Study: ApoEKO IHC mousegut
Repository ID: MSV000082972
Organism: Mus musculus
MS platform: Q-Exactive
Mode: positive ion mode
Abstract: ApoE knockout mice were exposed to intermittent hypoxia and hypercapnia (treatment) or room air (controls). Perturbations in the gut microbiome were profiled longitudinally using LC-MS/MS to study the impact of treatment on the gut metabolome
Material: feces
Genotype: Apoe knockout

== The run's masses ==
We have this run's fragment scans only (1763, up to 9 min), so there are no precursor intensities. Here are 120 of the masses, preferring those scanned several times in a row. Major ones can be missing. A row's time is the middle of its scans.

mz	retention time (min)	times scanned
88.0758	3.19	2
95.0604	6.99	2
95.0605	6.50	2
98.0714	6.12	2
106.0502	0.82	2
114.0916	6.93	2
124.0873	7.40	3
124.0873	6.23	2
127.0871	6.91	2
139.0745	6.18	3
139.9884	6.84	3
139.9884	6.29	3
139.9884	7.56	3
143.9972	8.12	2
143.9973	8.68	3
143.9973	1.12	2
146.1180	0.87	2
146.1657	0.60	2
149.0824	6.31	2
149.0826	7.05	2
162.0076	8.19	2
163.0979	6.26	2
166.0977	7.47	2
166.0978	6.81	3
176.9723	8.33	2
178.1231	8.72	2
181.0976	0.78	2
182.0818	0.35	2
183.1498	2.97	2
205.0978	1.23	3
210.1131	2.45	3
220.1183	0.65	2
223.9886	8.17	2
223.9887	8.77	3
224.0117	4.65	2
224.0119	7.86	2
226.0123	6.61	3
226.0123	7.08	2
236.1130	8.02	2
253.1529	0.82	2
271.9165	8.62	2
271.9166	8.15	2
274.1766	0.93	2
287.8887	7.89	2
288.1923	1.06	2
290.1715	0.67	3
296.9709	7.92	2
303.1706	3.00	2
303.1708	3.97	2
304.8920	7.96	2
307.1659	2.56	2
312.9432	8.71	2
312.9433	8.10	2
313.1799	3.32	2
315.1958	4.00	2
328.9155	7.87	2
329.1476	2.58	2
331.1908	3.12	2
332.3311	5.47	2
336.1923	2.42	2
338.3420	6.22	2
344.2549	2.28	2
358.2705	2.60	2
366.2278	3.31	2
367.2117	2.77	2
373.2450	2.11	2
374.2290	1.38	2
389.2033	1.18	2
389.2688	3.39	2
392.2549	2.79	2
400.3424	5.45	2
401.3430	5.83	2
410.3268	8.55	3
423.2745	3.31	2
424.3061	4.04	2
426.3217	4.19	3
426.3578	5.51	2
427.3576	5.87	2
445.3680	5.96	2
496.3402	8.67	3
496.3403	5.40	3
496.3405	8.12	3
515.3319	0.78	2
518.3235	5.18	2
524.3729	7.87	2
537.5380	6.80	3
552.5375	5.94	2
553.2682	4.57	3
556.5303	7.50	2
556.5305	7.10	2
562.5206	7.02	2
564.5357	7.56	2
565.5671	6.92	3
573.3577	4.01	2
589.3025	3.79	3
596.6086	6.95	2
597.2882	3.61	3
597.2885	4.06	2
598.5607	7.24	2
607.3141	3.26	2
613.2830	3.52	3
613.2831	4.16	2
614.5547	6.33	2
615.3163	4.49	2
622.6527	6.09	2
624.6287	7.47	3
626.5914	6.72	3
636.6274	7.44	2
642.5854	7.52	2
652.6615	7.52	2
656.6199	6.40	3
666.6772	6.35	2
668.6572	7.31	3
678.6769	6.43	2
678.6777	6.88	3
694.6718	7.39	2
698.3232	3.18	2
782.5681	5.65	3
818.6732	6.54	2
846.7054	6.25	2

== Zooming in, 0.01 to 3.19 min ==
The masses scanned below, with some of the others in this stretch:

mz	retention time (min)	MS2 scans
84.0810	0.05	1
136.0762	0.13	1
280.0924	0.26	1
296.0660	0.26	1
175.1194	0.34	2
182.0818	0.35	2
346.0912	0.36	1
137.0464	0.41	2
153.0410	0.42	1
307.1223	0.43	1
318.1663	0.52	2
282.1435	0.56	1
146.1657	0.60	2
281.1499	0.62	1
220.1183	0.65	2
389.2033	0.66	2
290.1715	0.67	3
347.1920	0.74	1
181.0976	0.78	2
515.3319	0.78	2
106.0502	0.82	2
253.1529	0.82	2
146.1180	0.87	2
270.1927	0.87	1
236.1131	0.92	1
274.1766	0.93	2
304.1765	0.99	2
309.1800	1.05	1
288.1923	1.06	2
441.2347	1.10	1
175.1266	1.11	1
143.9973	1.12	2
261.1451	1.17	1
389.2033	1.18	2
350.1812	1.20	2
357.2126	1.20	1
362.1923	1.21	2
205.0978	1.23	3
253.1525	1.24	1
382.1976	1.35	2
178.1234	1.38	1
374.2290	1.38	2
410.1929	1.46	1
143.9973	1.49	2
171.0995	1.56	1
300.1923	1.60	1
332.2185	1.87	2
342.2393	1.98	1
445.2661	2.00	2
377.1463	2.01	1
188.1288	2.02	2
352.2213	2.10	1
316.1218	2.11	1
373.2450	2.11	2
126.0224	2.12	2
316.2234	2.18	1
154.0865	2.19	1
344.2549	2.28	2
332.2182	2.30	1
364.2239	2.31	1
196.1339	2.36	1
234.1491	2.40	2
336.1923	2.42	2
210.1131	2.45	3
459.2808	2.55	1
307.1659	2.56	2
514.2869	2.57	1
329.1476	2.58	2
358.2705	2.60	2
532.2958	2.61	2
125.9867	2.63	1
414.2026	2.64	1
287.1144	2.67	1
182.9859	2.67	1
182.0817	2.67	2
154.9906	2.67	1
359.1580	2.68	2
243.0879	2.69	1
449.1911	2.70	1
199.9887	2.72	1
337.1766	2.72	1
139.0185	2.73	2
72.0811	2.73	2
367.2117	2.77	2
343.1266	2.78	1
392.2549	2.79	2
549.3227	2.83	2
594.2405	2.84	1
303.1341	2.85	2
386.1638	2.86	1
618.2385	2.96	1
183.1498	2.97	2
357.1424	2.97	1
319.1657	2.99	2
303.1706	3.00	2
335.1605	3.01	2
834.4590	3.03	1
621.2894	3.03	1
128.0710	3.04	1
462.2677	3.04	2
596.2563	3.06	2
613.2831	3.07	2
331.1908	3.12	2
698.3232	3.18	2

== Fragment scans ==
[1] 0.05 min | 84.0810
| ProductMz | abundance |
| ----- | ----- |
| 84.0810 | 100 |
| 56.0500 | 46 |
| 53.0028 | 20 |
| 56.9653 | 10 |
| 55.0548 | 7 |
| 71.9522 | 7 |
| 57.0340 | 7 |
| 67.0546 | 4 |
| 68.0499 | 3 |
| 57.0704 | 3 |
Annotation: Ion formula C5H10N+; adduct and structure open. Confidence 0.99.
Possible structures for C5H11NO [M+H-H2O]+ (probability):
- 9% N-Butylformamide, CCCCNC=O
- 5% Pentanamide, CCCCC(N)=O
- 3% N-Isobutylformamide, CC(C)CNC=O
- 3% Diethylformamide, CCN(C=O)CC
- 80% not listed
Fragment ions:
- 55.0548 C4H7+
- 56.0500 C3H6N+
- 57.0704 C4H9+
- 67.0546 C5H7+
- 68.0499 C4H6N+
- 84.0810 precursor

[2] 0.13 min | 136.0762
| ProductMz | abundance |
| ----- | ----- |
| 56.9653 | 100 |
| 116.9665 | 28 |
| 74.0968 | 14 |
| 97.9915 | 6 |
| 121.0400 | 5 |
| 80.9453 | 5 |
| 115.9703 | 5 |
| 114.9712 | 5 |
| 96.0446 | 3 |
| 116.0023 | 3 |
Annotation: Tentative composition C8H10NO+. A better scan would help confirm this. Some main peaks are unassigned, so the spectrum may be mixed.

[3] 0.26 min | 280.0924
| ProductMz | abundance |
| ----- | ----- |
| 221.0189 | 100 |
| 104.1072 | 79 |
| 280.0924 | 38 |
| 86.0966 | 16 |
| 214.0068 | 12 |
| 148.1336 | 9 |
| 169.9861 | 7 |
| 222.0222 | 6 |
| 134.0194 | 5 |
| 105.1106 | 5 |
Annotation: [M+Na]+ of C8H20NO6P: Glycero-3-phosphocholine, C[N+](C)(C)CCOP(=O)([O-])OCC(O)CO. Confidence 0.96. Likely class: Glycerophospholipids.
Possible structures for C8H20NO6P [M+Na]+ (probability):
- 96% Glycero-3-phosphocholine, C[N+](C)(C)CCOP(=O)([O-])OCC(O)CO
- 4% not listed
Fragment ions:
- 86.0966 C5H12N+
- 104.1072 C5H14NO+ choline
- 148.1336 C7H18NO2+
- 221.0189 C5H11NaO6P+
- 280.0924 precursor

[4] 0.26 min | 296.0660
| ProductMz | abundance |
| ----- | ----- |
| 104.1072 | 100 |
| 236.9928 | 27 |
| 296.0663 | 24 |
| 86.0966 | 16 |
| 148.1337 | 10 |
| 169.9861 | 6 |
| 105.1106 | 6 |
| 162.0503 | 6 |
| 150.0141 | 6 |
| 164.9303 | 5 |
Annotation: Comes out with scan 3, and the two masses fit one molecule, C8H20NO6P, as [M+Na]+ there and [M+K]+ here. [M+K]+ of C8H20NO6P: Glycero-3-phosphocholine, C[N+](C)(C)CCOP(=O)([O-])OCC(O)CO. Confidence 0.92. Likely class: Glycerophospholipids.
Possible structures for C8H20NO6P [M+K]+ (probability):
- 92% Glycero-3-phosphocholine, C[N+](C)(C)CCOP(=O)([O-])OCC(O)CO
- 8% not listed
Fragment ions:
- 86.0966 C5H12N+
- 104.1072 C5H14NO+ choline
- 148.1337 C7H18NO2+
- 236.9928 C5H11KO6P+
- 296.0663 precursor

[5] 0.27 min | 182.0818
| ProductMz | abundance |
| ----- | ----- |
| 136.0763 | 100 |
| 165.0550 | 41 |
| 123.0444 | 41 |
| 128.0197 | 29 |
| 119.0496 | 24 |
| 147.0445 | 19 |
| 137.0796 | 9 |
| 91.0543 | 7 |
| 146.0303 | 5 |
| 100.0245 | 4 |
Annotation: Neutral formula C9H11NO3 ([M+H]+); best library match Tyrosine, SMILES NC(Cc1ccc(O)cc1)C(=O)O. Belongs to Carboxylic acids and derivatives.
Fragment ions:
- 91.0543 C7H7+
- 119.0496 C8H7O+
- 123.0444 C7H7O2+
- 136.0763 C8H10NO+
- 147.0445 C9H7O2+
- 165.0550 C9H9O3+

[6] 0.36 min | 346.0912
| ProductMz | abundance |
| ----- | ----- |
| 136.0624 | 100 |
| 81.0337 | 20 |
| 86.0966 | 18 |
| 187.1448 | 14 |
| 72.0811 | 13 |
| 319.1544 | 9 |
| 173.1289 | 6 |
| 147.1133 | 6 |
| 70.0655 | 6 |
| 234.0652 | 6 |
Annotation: By mass alone: 147.1133 C6H15N2O2+, 136.0624 C5H6N5+, 86.0966 C5H12N+, 81.0337 C5H5O+, 72.0811 C4H10N+, 70.0655 C4H8N+. Possible markers: 136.0624 (protonated adenine), 86.0966 (leucine or isoleucine immonium). Tentative formulas, best first: C11H17N5O6P+ 0.13.

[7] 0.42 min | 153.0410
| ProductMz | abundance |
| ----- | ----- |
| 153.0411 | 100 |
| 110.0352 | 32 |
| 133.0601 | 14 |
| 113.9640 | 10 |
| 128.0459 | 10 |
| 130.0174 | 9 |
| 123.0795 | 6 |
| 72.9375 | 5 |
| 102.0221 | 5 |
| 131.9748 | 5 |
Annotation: Likely formula C5H4N4O2 ([M+H]+, ion C5H5N4O2+).

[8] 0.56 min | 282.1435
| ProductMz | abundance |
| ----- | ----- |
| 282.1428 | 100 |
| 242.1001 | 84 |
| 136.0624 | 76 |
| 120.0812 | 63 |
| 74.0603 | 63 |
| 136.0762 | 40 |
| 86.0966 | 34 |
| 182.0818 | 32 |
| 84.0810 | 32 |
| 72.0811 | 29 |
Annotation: Likely formula C11H21N3O4 ([M+Na]+, ion C11H21N3NaO4+). Confidence 0.84.
Fragment ions:
- 72.0811 C4H10N+
- 74.0603 C3H8NO+
- 84.0810 C5H10N+
- 86.0966 C5H12N+
- 120.0812 C8H10N+
- 136.0762 C8H10NO+
- 182.0818 C9H12NO3+
- 282.1428 precursor

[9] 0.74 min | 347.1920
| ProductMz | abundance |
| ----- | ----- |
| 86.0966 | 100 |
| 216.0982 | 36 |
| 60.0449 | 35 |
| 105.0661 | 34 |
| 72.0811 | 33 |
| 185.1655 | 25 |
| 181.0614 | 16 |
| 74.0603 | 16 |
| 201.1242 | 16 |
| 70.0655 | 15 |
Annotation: Tentatively Ser-Gln-Ile, CCC(C)C(NC(=O)C(CCC(N)=O)NC(=O)C(N)CO)C(=O)O or a related isomer (C14H26N4O6, [M+H]+). Confidence 0.51. Likely class: Carboxylic acids and derivatives.
Possible structures for C14H26N4O6 [M+H]+ (probability):
- 13% Ser-Gln-Ile, CCC(C)C(NC(=O)C(CCC(N)=O)NC(=O)C(N)CO)C(=O)O
- 5% Gln-Ser-Ile, CCC(C)C(NC(=O)C(CO)NC(=O)C(N)CCC(N)=O)C(=O)O
- 4% Ser-Gln-Leu, CC(C)CC(NC(=O)C(CCC(N)=O)NC(=O)C(N)CO)C(=O)O
- 3% Gln-Ser-Leu, CC(C)CC(NC(=O)C(CO)NC(=O)C(N)CCC(N)=O)C(=O)O
- 75% not listed
Fragment ions:
- 60.0449 C2H6NO+
- 70.0655 C4H8N+
- 72.0811 C4H10N+
- 74.0603 C3H8NO+
- 86.0966 C5H12N+
- 105.0661 C3H9N2O2+
- 181.0614 C8H9N2O3+
- 185.1655 C10H21N2O+
- 201.1242 C9H17N2O3+
- 216.0982 C8H14N3O4+

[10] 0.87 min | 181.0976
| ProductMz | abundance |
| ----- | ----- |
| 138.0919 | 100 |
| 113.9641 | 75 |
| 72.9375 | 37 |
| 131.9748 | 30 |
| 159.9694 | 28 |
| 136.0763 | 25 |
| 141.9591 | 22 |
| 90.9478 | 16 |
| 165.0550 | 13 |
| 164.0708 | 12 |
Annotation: Ion formula C9H13N2O2+; adduct and structure open. Some main peaks are unassigned, so the spectrum may be mixed.

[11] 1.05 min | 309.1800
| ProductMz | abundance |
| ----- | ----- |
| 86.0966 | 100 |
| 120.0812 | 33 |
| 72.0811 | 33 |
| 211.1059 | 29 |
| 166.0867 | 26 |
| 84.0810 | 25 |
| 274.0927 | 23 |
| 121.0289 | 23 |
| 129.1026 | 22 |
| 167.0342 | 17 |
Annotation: Tentative composition C16H25N2O4+. Confidence 0.79.
Fragment ions:
- 72.0811 C4H10N+
- 84.0810 C5H10N+
- 86.0966 C5H12N+
- 120.0812 C8H10N+
- 121.0289 C7H5O2+
- 129.1026 C6H13N2O+
- 166.0867 C9H12NO2+
- 167.0342 C8H7O4+

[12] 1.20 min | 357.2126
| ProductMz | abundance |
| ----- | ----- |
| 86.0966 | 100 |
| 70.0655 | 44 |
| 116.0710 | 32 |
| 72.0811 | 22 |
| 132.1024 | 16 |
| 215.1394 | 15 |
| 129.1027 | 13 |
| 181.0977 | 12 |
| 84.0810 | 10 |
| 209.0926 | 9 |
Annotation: Tentative composition C16H29N4O5+. A better scan would help confirm this. Confidence 0.55.
Fragment ions:
- 70.0655 C4H8N+
- 72.0811 C4H10N+
- 84.0810 C5H10N+
- 86.0966 C5H12N+
- 116.0710 C5H10NO2+
- 129.1027 C6H13N2O+
- 132.1024 C6H14NO2+
- 181.0977 C9H13N2O2+
- 209.0926 C10H13N2O3+
- 215.1394 C10H19N2O3+

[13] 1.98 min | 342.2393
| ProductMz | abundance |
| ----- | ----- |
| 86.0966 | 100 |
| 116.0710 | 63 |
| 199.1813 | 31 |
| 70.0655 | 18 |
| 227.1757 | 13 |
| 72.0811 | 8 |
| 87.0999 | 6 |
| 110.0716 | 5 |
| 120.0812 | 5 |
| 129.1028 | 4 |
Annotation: Tentatively Ile-Ile-Pro, CCC(C)C(N)C(=O)NC(C(=O)N1CCCC1C(=O)O)C(C)CC or a related isomer (C17H31N3O4, [M+H]+). Confidence 0.52. Likely class: Carboxylic acids and derivatives.
Possible structures for C17H31N3O4 [M+H]+ (probability):
- 25% Ile-Ile-Pro, CCC(C)C(N)C(=O)NC(C(=O)N1CCCC1C(=O)O)C(C)CC
- 8% Ile-Leu-Pro, CCC(C)C(N)C(=O)NC(CC(C)C)C(=O)N1CCCC1C(=O)O
- 5% Leu-Ile-Pro, CCC(C)C(NC(=O)C(N)CC(C)C)C(=O)N1CCCC1C(=O)O
- 5% Leu-Leu-Pro, CC(C)CC(N)C(=O)NC(CC(C)C)C(=O)N1CCCC1C(=O)O
- 57% not listed
Fragment ions:
- 70.0655 C4H8N+
- 72.0811 C4H10N+
- 86.0966 C5H12N+
- 110.0716 C5H8N3+
- 116.0710 C5H10NO2+
- 120.0812 C8H10N+
- 129.1028 C6H13N2O+
- 199.1813 C11H23N2O+
- 227.1757 C12H23N2O2+

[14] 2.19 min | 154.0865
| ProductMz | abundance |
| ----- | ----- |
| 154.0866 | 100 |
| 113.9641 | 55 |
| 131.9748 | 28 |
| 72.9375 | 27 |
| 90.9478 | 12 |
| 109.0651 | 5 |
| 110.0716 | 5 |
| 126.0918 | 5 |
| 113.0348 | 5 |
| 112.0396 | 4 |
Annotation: Ion formula C8H12NO2+; adduct and structure open. This ion alone may not settle the call. Some main peaks are unassigned, so the spectrum may be mixed.

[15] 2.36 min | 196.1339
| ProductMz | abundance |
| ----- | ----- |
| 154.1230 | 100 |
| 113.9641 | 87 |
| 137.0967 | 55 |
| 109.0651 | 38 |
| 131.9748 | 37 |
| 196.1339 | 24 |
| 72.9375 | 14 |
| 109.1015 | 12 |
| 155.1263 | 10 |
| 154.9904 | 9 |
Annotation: Tentative composition C11H18NO2+. Confidence 0.50.
Fragment ions:
- 109.0651 C7H9O+
- 109.1015 C8H13+
- 137.0967 C9H13O+
- 154.1230 C9H16NO+
- 196.1339 precursor

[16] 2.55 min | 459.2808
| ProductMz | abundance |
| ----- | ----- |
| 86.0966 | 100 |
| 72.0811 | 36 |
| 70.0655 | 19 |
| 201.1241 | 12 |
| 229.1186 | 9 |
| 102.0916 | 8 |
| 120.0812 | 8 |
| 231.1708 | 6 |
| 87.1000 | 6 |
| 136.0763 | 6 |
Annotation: Tentative composition C21H39N4O7+. Confidence 0.70.
Fragment ions:
- 70.0655 C4H8N+
- 72.0811 C4H10N+
- 86.0966 C5H12N+
- 102.0916 C5H12NO+
- 120.0812 C8H10N+
- 136.0763 C8H10NO+
- 201.1241 C9H17N2O3+
- 229.1186 C10H17N2O4+
- 231.1708 C11H23N2O3+

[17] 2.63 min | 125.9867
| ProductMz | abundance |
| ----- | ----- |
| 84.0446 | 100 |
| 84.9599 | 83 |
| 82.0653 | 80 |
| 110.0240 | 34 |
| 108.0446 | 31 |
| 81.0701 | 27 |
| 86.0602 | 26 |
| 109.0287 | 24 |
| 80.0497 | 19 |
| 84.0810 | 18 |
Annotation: Unassigned.

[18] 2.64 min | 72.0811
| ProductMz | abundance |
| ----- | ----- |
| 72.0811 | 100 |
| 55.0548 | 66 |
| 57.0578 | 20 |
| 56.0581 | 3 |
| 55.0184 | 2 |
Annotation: Tentative composition C4H10N+. Confidence 0.87.
Fragment ions:
- 55.0548 C4H7+
- 72.0811 precursor

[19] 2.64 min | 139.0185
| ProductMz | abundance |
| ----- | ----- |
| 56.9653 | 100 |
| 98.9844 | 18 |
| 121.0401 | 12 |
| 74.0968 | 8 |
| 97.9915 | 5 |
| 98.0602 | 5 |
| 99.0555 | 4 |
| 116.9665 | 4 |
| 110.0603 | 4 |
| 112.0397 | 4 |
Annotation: Reads as inorganic or metal-containing ion. A better scan would help confirm this. Confidence 0.76.

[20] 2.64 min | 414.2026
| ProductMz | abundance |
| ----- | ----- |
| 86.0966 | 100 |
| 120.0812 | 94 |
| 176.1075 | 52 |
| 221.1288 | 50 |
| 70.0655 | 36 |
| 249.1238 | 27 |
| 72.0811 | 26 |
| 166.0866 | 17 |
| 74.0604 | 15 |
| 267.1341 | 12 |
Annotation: Tentatively Phe-Thr-Phe, CC(O)C(NC(=O)C(N)Cc1ccccc1)C(=O)NC(Cc1ccccc1)C(=O)O or a related isomer (C22H27N3O5, [M+H]+). Confidence 0.52. Likely class: Polypeptides.
Possible structures for C22H27N3O5 [M+H]+ (probability):
- 11% Phe-Thr-Phe, CC(O)C(NC(=O)C(N)Cc1ccccc1)C(=O)NC(Cc1ccccc1)C(=O)O
- 3% Thr-Phe-Phe, CC(O)C(N)C(=O)NC(Cc1ccccc1)C(=O)NC(Cc1ccccc1)C(=O)O
- 86% not listed
Fragment ions:
- 70.0655 C4H8N+
- 72.0811 C4H10N+
- 74.0604 C3H8NO+
- 86.0966 C5H12N+
- 120.0812 C8H10N+
- 166.0866 C9H12NO2+
- 176.1075 C11H14NO+
- 221.1288 C12H17N2O2+
- 249.1238 C13H17N2O3+
- 267.1341 C13H19N2O4+

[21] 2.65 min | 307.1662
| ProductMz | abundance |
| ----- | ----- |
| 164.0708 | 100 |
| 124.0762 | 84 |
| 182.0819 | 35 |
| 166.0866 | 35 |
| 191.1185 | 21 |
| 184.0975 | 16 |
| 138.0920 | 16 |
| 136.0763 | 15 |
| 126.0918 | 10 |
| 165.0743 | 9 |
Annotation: Tentative composition C16H23N2O4+. A better scan would help confirm this. Confidence 0.78.
Fragment ions:
- 124.0762 C7H10NO+
- 126.0918 C7H12NO+
- 136.0763 C8H10NO+
- 138.0920 C8H12NO+
- 164.0708 C9H10NO2+
- 166.0866 C9H12NO2+
- 182.0819 C9H12NO3+
- 184.0975 C9H14NO3+
- 191.1185 C11H15N2O+

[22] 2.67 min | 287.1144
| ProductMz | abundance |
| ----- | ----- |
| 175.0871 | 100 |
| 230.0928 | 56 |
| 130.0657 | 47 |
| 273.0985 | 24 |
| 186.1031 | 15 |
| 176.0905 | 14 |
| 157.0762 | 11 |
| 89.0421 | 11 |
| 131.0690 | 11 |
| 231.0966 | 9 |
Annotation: Tentative composition C14H15N4O3+. Confidence 0.88.
Fragment ions:
- 130.0657 C9H8N+
- 157.0762 C10H9N2+
- 175.0871 C10H11N2O+
- 186.1031 C11H12N3+
- 230.0928 C12H12N3O2+
- 273.0985 C13H13N4O3+

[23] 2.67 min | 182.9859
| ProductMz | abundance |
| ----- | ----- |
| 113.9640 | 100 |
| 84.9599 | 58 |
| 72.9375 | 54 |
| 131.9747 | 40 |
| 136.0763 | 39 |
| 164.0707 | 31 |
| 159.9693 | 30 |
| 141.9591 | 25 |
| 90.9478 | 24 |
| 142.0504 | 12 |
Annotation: Reads as inorganic or metal-containing ion. Confidence 0.80.

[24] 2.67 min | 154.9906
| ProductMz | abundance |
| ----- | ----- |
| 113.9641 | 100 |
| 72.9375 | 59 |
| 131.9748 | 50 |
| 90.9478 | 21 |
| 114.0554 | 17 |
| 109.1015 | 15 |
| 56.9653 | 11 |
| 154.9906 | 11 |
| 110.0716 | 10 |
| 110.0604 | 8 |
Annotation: Reads as inorganic or metal-containing ion. Confidence 0.80.

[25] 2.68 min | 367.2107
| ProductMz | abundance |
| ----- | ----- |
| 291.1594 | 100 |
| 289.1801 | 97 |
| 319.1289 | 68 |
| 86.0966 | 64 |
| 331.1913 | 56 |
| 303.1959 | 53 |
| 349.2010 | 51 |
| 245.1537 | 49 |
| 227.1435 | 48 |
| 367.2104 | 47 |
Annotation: Losses from the precursor: H2O to 349.2010, CH2O2 + H2O to 303.1959. By mass alone: 86.0966 C5H12N+. Possible markers: 86.0966 (leucine or isoleucine immonium).

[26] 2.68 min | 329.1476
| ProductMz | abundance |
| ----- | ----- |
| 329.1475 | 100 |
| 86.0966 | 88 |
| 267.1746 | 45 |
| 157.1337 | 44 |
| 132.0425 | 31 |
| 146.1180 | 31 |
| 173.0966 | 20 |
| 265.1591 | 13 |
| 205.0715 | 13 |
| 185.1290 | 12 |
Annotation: By mass alone: 157.1337 C8H17N2O+, 146.1180 C7H16NO2+, 86.0966 C5H12N+. Possible markers: 86.0966 (leucine or isoleucine immonium).

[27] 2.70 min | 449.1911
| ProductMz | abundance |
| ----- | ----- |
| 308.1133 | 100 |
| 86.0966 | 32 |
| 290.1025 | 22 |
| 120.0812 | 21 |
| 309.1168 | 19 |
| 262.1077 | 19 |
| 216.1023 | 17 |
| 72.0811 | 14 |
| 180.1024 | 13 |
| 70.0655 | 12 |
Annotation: By mass alone: 120.0812 C8H10N+, 86.0966 C5H12N+, 72.0811 C4H10N+, 70.0655 C4H8N+. Possible markers: 120.0812 (phenylalanine immonium), 86.0966 (leucine or isoleucine immonium).

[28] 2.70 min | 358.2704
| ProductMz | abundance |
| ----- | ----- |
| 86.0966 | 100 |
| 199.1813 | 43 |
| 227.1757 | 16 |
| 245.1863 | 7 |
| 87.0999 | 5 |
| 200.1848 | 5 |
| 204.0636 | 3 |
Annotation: Likely formula C18H35N3O4 ([M+H]+, ion C18H36N3O4+). Confidence 0.99.
Possible structures for C18H35N3O4 [M+H]+ (probability):
- 15% Leu-leu-leu, CC(C)CC(N)C(=O)NC(CC(C)C)C(=O)NC(CC(C)C)C(=O)O
- 4% Ile-Ile-Ile, CCC(C)C(N)C(=O)NC(C(=O)NC(C(=O)O)C(C)CC)C(C)CC
- 81% not listed
Fragment ions:
- 86.0966 C5H12N+
- 199.1813 C11H23N2O+
- 227.1757 C12H23N2O2+
- 245.1863 C12H25N2O3+

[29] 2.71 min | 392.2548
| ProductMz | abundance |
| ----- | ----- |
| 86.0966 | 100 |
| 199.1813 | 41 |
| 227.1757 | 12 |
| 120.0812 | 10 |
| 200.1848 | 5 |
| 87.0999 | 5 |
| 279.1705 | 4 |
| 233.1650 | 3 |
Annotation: Tentatively Leu-Leu-Phe, CC(C)CC(N)C(=O)NC(CC(C)C)C(=O)NC(Cc1ccccc1)C(=O)O or a related isomer (C21H33N3O4, [M+H]+). Confidence 0.52. Likely class: Polypeptides.
Possible structures for C21H33N3O4 [M+H]+ (probability):
- 21% Leu-Leu-Phe, CC(C)CC(N)C(=O)NC(CC(C)C)C(=O)NC(Cc1ccccc1)C(=O)O
- 5% Ile-Leu-Phe, CCC(C)C(N)C(=O)NC(CC(C)C)C(=O)NC(Cc1ccccc1)C(=O)O
- 5% Leu-Ile-Phe, CCC(C)C(NC(=O)C(N)CC(C)C)C(=O)NC(Cc1ccccc1)C(=O)O
- 4% Ile-Ile-Phe, CCC(C)C(N)C(=O)NC(C(=O)NC(Cc1ccccc1)C(=O)O)C(C)CC
- 65% not listed
Fragment ions:
- 86.0966 C5H12N+
- 120.0812 C8H10N+
- 199.1813 C11H23N2O+
- 227.1757 C12H23N2O2+

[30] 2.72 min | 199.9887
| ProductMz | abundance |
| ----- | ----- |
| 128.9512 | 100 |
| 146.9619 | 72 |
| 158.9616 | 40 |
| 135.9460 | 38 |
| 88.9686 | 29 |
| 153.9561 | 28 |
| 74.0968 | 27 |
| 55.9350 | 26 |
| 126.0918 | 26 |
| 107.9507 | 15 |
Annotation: Reads as inorganic or metal-containing ion. Confidence 0.80.

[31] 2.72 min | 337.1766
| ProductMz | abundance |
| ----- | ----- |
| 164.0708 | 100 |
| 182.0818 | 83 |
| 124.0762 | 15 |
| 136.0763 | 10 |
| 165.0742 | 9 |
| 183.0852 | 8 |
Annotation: Tentative composition C17H25N2O5+. This ion alone may not settle the call. Confidence 0.74.
Fragment ions:
- 124.0762 C7H10NO+
- 136.0763 C8H10NO+
- 164.0708 C9H10NO2+
- 182.0818 C9H12NO3+

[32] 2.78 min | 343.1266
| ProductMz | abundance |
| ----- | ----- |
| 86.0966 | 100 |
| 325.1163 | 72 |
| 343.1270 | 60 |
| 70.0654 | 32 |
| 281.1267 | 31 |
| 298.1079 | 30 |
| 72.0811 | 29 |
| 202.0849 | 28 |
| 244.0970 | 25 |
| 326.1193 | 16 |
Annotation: Tentative composition C16H20N2NaO5+. This ion alone may not settle the call. Confidence 0.90.
Fragment ions:
- 70.0654 C4H8N+
- 72.0811 C4H10N+
- 86.0966 C5H12N+
- 202.0849 C10H13NNaO2+
- 244.0970 C14H14NO3+
- 281.1267 C15H18N2NaO2+
- 325.1163 C16H18N2NaO4+
- 343.1270 precursor

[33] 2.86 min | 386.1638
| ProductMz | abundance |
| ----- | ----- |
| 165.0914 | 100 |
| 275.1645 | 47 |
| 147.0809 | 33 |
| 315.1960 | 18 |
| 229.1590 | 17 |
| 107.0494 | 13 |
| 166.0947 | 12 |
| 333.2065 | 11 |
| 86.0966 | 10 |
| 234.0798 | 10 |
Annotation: By mass alone: 107.0494 C7H7O+, 86.0966 C5H12N+. Tentative formulas, best first: C21H25ClN3O2+ 0.17.

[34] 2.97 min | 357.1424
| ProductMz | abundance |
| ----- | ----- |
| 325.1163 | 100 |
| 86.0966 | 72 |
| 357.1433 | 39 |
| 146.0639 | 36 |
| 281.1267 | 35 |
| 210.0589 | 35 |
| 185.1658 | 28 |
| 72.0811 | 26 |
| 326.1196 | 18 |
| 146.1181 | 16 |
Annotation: Tentative composition C17H22N2NaO5+. This ion alone may not settle the call. Confidence 0.70.
Fragment ions:
- 72.0811 C4H10N+
- 86.0966 C5H12N+
- 146.1181 C7H16NO2+
- 281.1267 C15H18N2NaO2+
- 325.1163 C16H18N2NaO4+
- 357.1433 precursor

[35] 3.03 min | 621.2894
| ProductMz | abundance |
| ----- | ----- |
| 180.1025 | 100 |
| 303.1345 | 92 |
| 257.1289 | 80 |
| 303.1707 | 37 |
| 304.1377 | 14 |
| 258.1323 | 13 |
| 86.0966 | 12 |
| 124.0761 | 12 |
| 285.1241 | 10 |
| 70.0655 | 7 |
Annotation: By mass alone: 124.0761 C7H10NO+, 86.0966 C5H12N+, 70.0655 C4H8N+.

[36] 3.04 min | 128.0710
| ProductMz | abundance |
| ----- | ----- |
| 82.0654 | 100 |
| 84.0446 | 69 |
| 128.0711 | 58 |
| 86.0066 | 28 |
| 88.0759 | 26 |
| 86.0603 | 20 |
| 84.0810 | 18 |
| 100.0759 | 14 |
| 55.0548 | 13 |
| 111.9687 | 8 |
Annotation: Ion formula C6H10NO2+; adduct and structure open. Confidence 1.00. Likely class: Carboxylic acids and derivatives.
Possible structures for C6H11NO3 [M+H-H2O]+ (probability):
- 7% Allysine, NC(CCCC=O)C(=O)O
- 4% 5-oxo-norleucine, CC(=O)CCC(N)C(=O)O
- 4% 4-amino-5-oxohexanoic acid, CC(=O)C(N)CCC(=O)O
- 85% not listed
Fragment ions:
- 55.0548 C4H7+
- 82.0654 C5H8N+
- 84.0446 C4H6NO+
- 84.0810 C5H10N+
- 86.0603 C4H8NO+
- 100.0759 C5H10NO+
- 128.0711 precursor

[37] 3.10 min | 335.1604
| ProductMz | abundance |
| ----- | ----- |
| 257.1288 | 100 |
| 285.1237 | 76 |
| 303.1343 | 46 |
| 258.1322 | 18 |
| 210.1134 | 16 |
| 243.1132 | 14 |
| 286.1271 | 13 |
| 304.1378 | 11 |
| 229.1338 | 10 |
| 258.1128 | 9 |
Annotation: Likely formula C17H22N2O5 ([M+H]+, ion C17H23N2O5+). Confidence 0.97.
Fragment ions:
- 210.1134 C11H16NO3+
- 229.1338 C14H17N2O+
- 243.1132 C14H15N2O2+
- 257.1288 C15H17N2O2+
- 258.1128 C15H16NO3+
- 285.1237 C16H17N2O3+
- 303.1343 C16H19N2O4+

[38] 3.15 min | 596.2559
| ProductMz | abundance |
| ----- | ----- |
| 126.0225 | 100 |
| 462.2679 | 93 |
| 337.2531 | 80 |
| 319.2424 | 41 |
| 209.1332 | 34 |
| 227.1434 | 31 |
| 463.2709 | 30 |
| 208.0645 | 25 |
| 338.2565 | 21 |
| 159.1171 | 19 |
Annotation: Tentatively 3-Sulfocholyltaurine, CC(CCC(=O)NCCS(=O)(=O)O)C1CCC2C3C(O)CC4CC(OS(=O)(=O)O)CCC4(C)C3CC(O)C12C or a related isomer (C26H45NO10S2, [M+H]+). Confidence 0.52. Likely class: Steroids and steroid derivatives.
Possible structures for C26H45NO10S2 [M+H]+ (probability):
- 40% 3-Sulfocholyltaurine, CC(CCC(=O)NCCS(=O)(=O)O)C1CCC2C3C(O)CC4CC(OS(=O)(=O)O)CCC4(C)C3CC(O)C12C
- 13% CC(CCC(=O)NCCS(=O)(=O)O)C1CCC2C3C(OS(=O)(=O)O)CC4CC(O)CCC4(C)C3CC(O)C12C
- 6% CC(CCC(=O)NCCS(=O)(=O)O)C1CCC2C3C(OS(=O)(=O)O)C(O)C4CC(O)CCC4(C)C3CCC12C
- 41% not listed
Fragment ions:
- 126.0225 C2H8NO3S+
- 159.1171 C12H15+
- 208.0645 C7H14NO4S+
- 209.1332 C16H17+
- 227.1434 C16H19O+
- 319.2424 C24H31+
- 337.2531 C24H33O+

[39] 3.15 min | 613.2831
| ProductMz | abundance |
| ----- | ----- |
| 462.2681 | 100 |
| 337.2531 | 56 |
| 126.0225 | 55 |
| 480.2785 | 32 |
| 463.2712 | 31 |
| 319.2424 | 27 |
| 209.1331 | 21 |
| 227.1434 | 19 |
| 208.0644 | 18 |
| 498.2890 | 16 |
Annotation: Comes out with scan 38, and together they fit one molecule, C26H45NO10S2, as [M+H]+ there and [M+NH4]+ here. That would make the ion C26H49N2O10S2+.
Fragment ions:
- 126.0225 C2H8NO3S+
- 208.0644 C7H14NO4S+
- 227.1434 C16H19O+

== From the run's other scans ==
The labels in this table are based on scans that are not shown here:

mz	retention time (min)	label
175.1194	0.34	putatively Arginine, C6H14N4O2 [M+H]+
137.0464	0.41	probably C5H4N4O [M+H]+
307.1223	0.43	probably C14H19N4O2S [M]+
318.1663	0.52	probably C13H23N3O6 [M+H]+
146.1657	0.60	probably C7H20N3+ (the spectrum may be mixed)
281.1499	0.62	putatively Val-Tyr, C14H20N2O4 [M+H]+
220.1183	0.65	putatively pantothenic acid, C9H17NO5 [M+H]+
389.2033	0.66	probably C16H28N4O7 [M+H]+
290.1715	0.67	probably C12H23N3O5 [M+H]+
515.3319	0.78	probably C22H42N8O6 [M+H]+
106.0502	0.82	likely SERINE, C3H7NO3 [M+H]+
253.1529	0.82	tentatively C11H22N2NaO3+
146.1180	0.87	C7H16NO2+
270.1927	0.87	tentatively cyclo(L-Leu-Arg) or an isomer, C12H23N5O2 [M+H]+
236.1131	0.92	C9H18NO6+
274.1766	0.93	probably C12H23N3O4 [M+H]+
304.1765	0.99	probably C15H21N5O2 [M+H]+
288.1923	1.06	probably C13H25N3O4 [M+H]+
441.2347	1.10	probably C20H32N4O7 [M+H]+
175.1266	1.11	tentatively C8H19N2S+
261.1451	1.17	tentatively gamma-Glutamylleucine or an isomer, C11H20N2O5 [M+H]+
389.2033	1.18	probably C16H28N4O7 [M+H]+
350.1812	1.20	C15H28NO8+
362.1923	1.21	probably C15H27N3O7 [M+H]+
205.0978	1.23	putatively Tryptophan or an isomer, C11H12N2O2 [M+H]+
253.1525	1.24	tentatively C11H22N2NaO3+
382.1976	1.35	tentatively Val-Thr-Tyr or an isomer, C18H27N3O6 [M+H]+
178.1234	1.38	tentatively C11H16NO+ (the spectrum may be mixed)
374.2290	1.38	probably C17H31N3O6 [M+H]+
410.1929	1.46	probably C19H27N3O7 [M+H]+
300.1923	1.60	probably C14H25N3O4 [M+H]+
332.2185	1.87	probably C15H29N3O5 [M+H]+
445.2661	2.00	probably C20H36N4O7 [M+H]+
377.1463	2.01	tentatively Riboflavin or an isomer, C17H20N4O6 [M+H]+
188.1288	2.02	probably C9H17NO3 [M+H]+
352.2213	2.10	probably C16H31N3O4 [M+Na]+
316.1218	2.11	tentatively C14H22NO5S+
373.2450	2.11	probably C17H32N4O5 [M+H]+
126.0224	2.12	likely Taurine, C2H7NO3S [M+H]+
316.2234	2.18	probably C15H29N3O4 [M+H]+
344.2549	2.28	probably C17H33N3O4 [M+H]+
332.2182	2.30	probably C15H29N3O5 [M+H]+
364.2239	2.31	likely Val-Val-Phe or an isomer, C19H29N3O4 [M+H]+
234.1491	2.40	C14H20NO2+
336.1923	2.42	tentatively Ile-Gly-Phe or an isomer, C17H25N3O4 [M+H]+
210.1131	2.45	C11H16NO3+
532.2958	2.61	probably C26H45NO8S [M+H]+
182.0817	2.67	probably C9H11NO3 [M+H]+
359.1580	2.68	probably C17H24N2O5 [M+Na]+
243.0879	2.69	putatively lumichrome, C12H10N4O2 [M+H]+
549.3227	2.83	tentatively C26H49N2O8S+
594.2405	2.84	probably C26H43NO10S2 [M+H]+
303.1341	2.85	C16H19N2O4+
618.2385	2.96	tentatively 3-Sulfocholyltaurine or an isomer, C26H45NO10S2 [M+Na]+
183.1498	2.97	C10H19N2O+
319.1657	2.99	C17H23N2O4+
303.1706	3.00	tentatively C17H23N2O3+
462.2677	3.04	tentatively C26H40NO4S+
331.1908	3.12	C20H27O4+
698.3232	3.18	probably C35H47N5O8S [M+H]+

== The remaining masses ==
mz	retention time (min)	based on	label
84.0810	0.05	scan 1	C5H10N+
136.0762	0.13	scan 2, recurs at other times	tentatively C8H10NO+ (the spectrum may be mixed) (perhaps background, or a peak's tail)
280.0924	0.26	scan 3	Glycero-3-phosphocholine, C8H20NO6P [M+Na]+
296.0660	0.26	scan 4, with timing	probably [M+K]+ of the molecule that gives 280.0924 (Glycero-3-phosphocholine)
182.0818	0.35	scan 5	putatively Tyrosine, C9H11NO3 [M+H]+
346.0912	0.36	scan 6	unassigned
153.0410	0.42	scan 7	probably C5H4N4O2 [M+H]+
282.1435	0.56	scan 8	probably C11H21N3O4 [M+Na]+
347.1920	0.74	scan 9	tentatively Ser-Gln-Ile or an isomer, C14H26N4O6 [M+H]+
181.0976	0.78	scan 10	probably C9H13N2O2+ (the spectrum may be mixed)
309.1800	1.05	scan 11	tentatively C16H25N2O4+
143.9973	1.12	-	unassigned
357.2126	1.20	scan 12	tentatively C16H29N4O5+
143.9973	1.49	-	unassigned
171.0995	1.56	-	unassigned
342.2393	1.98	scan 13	tentatively Ile-Ile-Pro or an isomer, C17H31N3O4 [M+H]+
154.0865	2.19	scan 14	probably C8H12NO2+ (the spectrum may be mixed)
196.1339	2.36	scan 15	tentatively C11H18NO2+
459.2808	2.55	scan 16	tentatively C21H39N4O7+
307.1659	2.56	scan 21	tentatively C16H23N2O4+
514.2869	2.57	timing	probably [M+H-H2O]+ of the molecule that gives 532.2958 (C26H45NO8S)
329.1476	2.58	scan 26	unassigned
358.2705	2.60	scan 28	probably C18H35N3O4 [M+H]+
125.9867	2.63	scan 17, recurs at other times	unassigned (perhaps background, or a peak's tail)
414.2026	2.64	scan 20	tentatively Phe-Thr-Phe or an isomer, C22H27N3O5 [M+H]+
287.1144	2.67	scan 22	tentatively C14H15N4O3+
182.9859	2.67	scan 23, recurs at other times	probably an inorganic or metal-containing ion (perhaps background, or a peak's tail)
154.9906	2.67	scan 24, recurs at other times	probably an inorganic or metal-containing ion (perhaps background, or a peak's tail)
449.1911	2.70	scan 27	unassigned
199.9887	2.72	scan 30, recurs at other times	probably an inorganic or metal-containing ion (perhaps background, or a peak's tail)
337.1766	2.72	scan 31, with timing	probably [M+H]+ of the molecule that gives 359.1580 (C17H24N2O5)
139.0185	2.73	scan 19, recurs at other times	probably an inorganic or metal-containing ion (perhaps background, or a peak's tail)
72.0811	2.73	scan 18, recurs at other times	tentatively C4H10N+ (perhaps background, or a peak's tail)
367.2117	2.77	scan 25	unassigned
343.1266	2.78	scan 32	tentatively C16H20N2NaO5+
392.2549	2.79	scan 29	tentatively Leu-Leu-Phe or an isomer, C21H33N3O4 [M+H]+
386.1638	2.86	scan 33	unassigned
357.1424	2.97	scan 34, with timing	probably [M+Na]+ of the molecule that gives 335.1605 (C17H22N2O5)
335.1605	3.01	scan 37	probably C17H22N2O5 [M+H]+
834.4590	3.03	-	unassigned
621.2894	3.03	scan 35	unassigned
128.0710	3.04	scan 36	C6H10NO2+
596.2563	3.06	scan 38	tentatively 3-Sulfocholyltaurine or an isomer, C26H45NO10S2 [M+H]+
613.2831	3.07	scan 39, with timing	probably [M+NH4]+ of the molecule that gives 596.2563 (tentatively 3-Sulfocholyltaurine or an isomer)

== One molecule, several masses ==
- At 0.26 min, 2 masses probably come from one molecule, Glycero-3-phosphocholine (C8H20NO6P): 280.0924 [M+Na]+ and 296.0660 [M+K]+.
- At 2.61 min, 2 masses probably come from one molecule, C26H45NO8S: 532.2958 [M+H]+ and 514.2869 [M+H-H2O]+.
- At 2.68 min, 2 masses probably come from one molecule, C17H24N2O5: 359.1580 [M+Na]+ and 337.1766 [M+H]+.
- At 3.01 min, 2 masses probably come from one molecule, C17H22N2O5: 335.1605 [M+H]+ and 357.1424 [M+Na]+.
- At 3.06 min, 2 masses probably come from one molecule, tentatively 3-Sulfocholyltaurine or an isomer (C26H45NO10S2): 596.2563 [M+H]+ and 613.2831 [M+NH4]+.